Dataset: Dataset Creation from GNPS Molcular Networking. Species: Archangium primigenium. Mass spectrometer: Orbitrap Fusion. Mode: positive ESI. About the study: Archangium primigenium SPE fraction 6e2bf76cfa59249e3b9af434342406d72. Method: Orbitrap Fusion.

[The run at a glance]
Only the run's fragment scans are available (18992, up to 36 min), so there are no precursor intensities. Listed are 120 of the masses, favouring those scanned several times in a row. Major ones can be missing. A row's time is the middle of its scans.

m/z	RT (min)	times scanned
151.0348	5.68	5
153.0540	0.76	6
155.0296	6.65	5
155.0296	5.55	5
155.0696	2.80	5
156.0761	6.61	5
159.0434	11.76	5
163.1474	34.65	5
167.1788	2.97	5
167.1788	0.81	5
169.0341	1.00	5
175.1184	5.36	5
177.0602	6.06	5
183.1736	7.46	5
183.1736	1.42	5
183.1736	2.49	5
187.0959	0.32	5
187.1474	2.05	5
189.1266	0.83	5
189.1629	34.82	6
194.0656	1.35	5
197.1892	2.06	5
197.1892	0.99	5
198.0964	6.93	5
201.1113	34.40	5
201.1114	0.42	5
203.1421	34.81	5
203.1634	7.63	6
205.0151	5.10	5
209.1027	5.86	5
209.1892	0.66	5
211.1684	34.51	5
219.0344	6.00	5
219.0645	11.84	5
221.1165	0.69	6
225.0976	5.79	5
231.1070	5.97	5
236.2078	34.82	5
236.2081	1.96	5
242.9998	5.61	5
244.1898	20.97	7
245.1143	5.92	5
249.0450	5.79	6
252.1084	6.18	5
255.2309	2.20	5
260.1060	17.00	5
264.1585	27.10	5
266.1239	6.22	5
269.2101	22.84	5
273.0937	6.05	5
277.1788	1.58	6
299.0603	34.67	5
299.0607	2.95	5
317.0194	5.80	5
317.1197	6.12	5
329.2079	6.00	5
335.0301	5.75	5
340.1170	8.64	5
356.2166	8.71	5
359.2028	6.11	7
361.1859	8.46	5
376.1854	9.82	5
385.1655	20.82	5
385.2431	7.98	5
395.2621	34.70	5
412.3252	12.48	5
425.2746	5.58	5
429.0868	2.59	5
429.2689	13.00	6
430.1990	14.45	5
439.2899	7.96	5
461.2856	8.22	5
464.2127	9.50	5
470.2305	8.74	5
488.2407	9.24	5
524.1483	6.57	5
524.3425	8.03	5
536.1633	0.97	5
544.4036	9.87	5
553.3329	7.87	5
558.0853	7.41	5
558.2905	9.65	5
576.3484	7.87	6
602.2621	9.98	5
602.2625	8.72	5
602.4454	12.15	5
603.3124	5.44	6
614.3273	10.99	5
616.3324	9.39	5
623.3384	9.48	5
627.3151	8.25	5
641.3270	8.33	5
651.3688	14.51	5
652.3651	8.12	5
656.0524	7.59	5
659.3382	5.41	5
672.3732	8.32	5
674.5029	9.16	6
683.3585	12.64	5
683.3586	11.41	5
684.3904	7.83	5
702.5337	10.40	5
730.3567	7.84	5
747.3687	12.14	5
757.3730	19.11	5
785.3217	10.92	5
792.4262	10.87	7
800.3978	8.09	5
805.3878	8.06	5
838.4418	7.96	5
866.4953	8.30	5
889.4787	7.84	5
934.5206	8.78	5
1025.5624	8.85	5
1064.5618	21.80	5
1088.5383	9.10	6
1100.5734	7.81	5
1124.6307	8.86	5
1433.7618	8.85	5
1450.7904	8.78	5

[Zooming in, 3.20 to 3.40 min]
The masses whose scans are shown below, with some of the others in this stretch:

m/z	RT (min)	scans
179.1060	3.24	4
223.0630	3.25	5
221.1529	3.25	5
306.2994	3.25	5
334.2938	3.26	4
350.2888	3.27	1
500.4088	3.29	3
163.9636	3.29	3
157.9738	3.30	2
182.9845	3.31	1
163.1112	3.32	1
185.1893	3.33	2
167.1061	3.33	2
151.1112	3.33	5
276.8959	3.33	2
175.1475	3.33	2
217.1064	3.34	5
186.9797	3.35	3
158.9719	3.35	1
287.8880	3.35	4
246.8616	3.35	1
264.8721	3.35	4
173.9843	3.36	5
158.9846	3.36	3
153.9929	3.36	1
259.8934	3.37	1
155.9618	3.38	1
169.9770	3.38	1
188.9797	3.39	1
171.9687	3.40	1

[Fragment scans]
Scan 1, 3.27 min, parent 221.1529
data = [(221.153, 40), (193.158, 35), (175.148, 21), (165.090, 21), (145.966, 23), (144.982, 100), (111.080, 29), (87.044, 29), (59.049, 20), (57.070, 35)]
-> Likely formula C14H20O2 ([M+H]+, ion C14H21O2+).
Assigned peaks:
- 221.153 C14H21O2+ (precursor)
- 193.158 C13H21O+ (CO lost)
- 175.148 C13H19+ (CH2O2 lost)
- 165.090 C10H13O2+ (C4H8 lost)
- 111.080 C7H11O+
- 87.044 C4H7O2+
- 59.049 C3H7O+
- 57.070 C4H9+

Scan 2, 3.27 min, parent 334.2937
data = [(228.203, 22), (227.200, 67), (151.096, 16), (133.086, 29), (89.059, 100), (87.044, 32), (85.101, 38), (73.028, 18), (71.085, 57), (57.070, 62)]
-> Tentative composition C18H40NO4+.
Assigned peaks:
- 151.096 C6H15O4+
- 87.044 C4H7O2+
- 85.101 C6H13+
- 73.028 C3H5O2+
- 71.085 C5H11+
- 57.070 C4H9+
Ranked candidates for C18H36O4 [M+NH4]+:
- 2-[2-(2-dodec-1-enoxyethoxy)ethoxy]ethanol, CCCCCCCCCCC=COCCOCCOCCO (25%)
- other (75%)

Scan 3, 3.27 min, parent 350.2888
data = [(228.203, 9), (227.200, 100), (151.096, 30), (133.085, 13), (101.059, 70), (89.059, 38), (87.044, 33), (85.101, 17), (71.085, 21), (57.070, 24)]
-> Likely formula C18H36O5 ([M+NH4]+, ion C18H40NO5+).
Assigned peaks:
- 151.096 C6H15O4+
- 101.059 C5H9O2+
- 87.044 C4H7O2+
- 85.101 C6H13+
- 71.085 C5H11+
- 57.070 C4H9+
Ranked candidates for C18H36O5 [M+NH4]+:
- 2-[2-(2-hydroxyethoxy)ethoxy]ethyl dodecanoate, CCCCCCCCCCCC(=O)OCCOCCOCCO (23%)
- other (77%)

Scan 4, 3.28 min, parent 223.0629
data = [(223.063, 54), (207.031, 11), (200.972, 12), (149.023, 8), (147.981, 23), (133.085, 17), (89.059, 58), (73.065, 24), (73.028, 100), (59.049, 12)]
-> Low-mass fragments fit 133.085 C6H13O3+, 89.059 C4H9O2+, 73.065 C4H9O+, 73.028 C3H5O2+, 59.049 C3H7O+. Formula: undetermined. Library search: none.

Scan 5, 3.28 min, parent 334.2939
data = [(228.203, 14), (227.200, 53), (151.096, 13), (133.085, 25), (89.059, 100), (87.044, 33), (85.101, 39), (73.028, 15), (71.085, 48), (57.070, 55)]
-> Tentative composition C18H40NO4+.
Assigned peaks:
- 151.096 C6H15O4+
- 87.044 C4H7O2+
- 85.101 C6H13+
- 73.028 C3H5O2+
- 71.085 C5H11+
- 57.070 C4H9+
Ranked candidates for C18H36O4 [M+NH4]+:
- 2-[2-(2-dodec-1-enoxyethoxy)ethoxy]ethanol, CCCCCCCCCCC=COCCOCCOCCO (25%)
- other (75%)

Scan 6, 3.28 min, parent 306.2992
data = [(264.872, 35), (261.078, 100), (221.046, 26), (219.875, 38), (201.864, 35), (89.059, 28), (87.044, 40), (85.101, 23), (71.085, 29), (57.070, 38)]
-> Tentative composition C17H40NO3+. This ion alone may not settle the call. Much of the strong signal is not assigned to this ion.

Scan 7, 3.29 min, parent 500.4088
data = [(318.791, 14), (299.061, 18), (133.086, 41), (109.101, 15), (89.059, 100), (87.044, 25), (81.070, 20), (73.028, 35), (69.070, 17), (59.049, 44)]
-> Likely formula C32H50O3 ([M+NH4]+, ion C32H54NO3+).
Assigned peaks:
- 109.101 C8H13+
- 87.044 C4H7O2+
- 81.070 C6H9+
- 73.028 C3H5O2+
- 69.070 C5H9+
- 59.049 C3H7O+

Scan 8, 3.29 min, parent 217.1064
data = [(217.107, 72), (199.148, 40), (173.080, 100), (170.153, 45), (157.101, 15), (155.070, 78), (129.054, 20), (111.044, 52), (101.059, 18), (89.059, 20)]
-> Tentative composition C10H17O5+.
Assigned peaks:
- 217.107 C10H17O5+ (precursor)
- 173.080 C8H13O4+ (C2H4O lost)
- 155.070 C8H11O3+ (C2H6O2 lost)
- 129.054 C6H9O3+ (C4H8O2 lost)
- 111.044 C6H7O2+
- 101.059 C5H9O2+
- 89.059 C4H9O2+
Ranked candidates for C10H16O5 [M+H]+:
- Lactone G (AA-DEG), O=C1CCCCC(=O)OCCOCCO1 (31%)
- other (69%)

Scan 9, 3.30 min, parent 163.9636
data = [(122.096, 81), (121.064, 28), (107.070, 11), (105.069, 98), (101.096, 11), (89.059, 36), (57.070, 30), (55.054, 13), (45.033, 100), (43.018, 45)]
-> Formula: undetermined. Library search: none.

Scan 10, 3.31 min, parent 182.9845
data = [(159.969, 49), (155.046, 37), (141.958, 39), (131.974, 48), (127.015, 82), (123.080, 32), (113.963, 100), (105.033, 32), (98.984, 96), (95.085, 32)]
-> Likely inorganic or metal-containing ion. A better scan would help confirm this.

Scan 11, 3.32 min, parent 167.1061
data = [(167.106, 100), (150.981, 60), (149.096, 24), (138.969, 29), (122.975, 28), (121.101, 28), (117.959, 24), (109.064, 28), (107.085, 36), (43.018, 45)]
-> Likely formula C10H14O2 ([M+H]+, ion C10H15O2+).

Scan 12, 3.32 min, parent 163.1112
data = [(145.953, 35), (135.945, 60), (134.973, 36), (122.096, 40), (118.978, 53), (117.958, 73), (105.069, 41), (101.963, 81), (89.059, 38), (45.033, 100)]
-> Tentative composition C11H15O+. The call may need more than this one scan. Much of the strong signal is not assigned to this ion.

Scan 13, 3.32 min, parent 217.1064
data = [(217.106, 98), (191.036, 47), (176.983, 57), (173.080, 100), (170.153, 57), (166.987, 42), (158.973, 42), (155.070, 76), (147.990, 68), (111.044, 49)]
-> Tentative composition C10H17O5+. A better scan would help confirm this. Much of the strong signal is not assigned to this ion.

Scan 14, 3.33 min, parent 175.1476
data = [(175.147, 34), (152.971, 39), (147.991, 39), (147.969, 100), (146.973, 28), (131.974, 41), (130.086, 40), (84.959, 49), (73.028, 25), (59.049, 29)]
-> Tentative composition C13H19+. The call may need more than this one scan. Much of the strong signal is not assigned to this ion.

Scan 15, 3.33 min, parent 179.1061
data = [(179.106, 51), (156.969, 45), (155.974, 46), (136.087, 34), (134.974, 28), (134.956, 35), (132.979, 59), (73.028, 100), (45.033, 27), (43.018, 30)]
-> Likely formula C11H14O2 ([M+H]+, ion C11H15O2+).

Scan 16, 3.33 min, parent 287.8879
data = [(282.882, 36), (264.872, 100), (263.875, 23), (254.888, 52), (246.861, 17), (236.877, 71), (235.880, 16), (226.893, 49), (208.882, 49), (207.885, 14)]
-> Likely inorganic or metal-containing ion.

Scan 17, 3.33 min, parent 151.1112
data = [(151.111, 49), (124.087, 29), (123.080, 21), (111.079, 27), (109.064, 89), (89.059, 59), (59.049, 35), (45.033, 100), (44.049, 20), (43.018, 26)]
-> Neutral losses: C2H4 to 123.080, C3H6 to 109.064. Low-mass fragments fit 124.087 C6H10N3+, 123.080 C8H11O+, 109.064 C7H9O+, 59.049 C3H7O+, 45.033 C2H5O+, 43.018 C2H3O+. Formula: undetermined. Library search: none.

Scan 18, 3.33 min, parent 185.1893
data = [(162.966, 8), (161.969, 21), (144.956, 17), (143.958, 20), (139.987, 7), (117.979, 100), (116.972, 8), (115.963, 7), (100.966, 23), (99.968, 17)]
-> Ion formula C12H25O+; adduct and structure open. A better scan would help confirm this. Much of the strong signal is not assigned to this ion.

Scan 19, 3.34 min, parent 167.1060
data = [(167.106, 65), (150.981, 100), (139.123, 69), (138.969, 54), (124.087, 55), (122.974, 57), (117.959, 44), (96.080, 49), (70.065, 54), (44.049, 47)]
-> Low-mass fragments fit 124.087 C6H10N3+, 96.080 C6H10N+, 44.049 C2H6N+. Formula: undetermined. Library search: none.

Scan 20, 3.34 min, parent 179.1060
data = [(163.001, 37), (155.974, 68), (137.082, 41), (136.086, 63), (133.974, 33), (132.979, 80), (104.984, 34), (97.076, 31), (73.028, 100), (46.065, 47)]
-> Low-mass fragments fit 136.086 C7H10N3+, 73.028 C3H5O2+, 46.065 C2H8N+. Formula: undetermined. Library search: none.

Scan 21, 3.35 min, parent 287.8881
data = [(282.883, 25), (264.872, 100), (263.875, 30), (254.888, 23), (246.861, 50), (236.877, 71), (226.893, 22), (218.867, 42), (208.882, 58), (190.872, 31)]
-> Likely inorganic or metal-containing ion.

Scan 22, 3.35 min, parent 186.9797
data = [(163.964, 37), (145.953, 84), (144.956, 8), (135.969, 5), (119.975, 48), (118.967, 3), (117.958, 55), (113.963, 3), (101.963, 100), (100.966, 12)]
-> Likely inorganic or metal-containing ion.

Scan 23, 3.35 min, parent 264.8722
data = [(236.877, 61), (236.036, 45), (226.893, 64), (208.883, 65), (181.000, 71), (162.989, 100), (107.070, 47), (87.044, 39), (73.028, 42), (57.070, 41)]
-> Neutral losses: CO to 236.877. Low-mass fragments fit 57.070 C4H9+. Formula: undetermined. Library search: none.

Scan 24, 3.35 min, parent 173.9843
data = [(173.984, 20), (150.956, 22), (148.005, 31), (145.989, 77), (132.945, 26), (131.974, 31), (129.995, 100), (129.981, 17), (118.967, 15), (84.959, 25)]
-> Likely inorganic or metal-containing ion. A better scan would help confirm this.

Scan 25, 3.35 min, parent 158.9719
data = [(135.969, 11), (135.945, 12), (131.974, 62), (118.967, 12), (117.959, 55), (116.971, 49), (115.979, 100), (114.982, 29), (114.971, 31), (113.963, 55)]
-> Likely inorganic or metal-containing ion.

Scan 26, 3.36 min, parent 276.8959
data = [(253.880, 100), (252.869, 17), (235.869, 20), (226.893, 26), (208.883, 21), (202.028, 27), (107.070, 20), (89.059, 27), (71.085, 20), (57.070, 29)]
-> Likely inorganic or metal-containing ion. A better scan would help confirm this.

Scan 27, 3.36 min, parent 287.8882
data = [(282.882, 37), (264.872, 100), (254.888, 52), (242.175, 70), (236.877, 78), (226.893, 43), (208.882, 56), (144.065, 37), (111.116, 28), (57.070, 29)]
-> Likely inorganic or metal-containing ion. A better scan would help confirm this.

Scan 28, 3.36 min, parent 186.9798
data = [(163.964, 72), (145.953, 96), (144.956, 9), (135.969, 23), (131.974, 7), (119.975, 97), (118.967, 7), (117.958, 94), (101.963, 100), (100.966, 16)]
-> Likely inorganic or metal-containing ion.

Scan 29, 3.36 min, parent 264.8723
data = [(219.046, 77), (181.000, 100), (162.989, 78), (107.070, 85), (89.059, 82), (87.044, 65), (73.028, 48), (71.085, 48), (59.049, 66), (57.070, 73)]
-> Low-mass fragments fit 59.049 C3H7O+, 57.070 C4H9+. Formula: undetermined. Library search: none.

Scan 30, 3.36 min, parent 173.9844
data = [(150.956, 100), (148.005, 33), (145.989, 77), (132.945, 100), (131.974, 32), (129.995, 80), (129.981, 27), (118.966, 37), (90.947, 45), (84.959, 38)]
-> Likely inorganic or metal-containing ion.

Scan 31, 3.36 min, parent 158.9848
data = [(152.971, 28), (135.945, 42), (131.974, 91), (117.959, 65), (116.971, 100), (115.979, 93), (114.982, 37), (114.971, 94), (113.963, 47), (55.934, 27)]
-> Likely inorganic or metal-containing ion.

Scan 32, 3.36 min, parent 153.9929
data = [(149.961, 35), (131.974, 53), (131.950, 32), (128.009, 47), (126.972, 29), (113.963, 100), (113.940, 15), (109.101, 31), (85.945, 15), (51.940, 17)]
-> Formula: undetermined. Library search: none.

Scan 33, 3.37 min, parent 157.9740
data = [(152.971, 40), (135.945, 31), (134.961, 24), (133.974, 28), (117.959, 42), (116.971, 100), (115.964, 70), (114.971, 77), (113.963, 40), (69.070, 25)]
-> Likely inorganic or metal-containing ion.

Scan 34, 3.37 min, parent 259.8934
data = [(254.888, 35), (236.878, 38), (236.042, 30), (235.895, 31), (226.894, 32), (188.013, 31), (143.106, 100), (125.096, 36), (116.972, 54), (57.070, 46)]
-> Low-mass fragments fit 57.070 C4H9+. Formula: undetermined. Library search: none.

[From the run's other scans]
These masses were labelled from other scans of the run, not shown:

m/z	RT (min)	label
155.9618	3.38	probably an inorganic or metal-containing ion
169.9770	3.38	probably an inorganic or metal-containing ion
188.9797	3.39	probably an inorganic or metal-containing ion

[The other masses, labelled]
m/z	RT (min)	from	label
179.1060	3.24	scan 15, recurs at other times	probably C11H14O2 [M+H]+ (perhaps background, or a peak's tail)
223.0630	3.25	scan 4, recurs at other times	no label (perhaps background, or a peak's tail)
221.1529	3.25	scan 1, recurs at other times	probably C14H20O2 [M+H]+ (perhaps background, or a peak's tail)
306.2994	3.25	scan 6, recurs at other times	tentatively C17H40NO3+ (the spectrum may be mixed) (perhaps background, or a peak's tail)
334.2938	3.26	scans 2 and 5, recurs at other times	tentatively C18H40NO4+ (perhaps background, or a peak's tail)
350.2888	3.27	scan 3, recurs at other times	probably C18H36O5 [M+NH4]+ (perhaps background, or a peak's tail)
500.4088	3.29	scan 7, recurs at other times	probably C32H50O3 [M+NH4]+ (perhaps background, or a peak's tail)
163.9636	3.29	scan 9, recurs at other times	no label (perhaps background, or a peak's tail)
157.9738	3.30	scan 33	probably an inorganic or metal-containing ion
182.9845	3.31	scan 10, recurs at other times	probably an inorganic or metal-containing ion (perhaps background, or a peak's tail)
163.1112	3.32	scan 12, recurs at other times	tentatively C11H15O+ (the spectrum may be mixed) (perhaps background, or a peak's tail)
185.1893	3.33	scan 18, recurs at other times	probably C12H25O+ (the spectrum may be mixed) (perhaps background, or a peak's tail)
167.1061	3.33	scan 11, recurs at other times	probably C10H14O2 [M+H]+ (perhaps background, or a peak's tail)
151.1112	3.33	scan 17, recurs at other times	no label (perhaps background, or a peak's tail)
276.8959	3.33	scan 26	probably an inorganic or metal-containing ion
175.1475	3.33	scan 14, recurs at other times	tentatively C13H19+ (the spectrum may be mixed) (perhaps background, or a peak's tail)
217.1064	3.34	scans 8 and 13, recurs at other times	tentatively C10H17O5+ (perhaps background, or a peak's tail)
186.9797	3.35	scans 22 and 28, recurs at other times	probably an inorganic or metal-containing ion (perhaps background, or a peak's tail)
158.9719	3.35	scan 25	probably an inorganic or metal-containing ion
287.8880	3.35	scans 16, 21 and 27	probably an inorganic or metal-containing ion
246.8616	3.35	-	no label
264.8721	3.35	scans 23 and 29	no label
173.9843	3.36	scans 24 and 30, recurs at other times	probably an inorganic or metal-containing ion (perhaps background, or a peak's tail)
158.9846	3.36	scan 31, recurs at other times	probably an inorganic or metal-containing ion (perhaps background, or a peak's tail)
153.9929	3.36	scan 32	no label
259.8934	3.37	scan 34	no label
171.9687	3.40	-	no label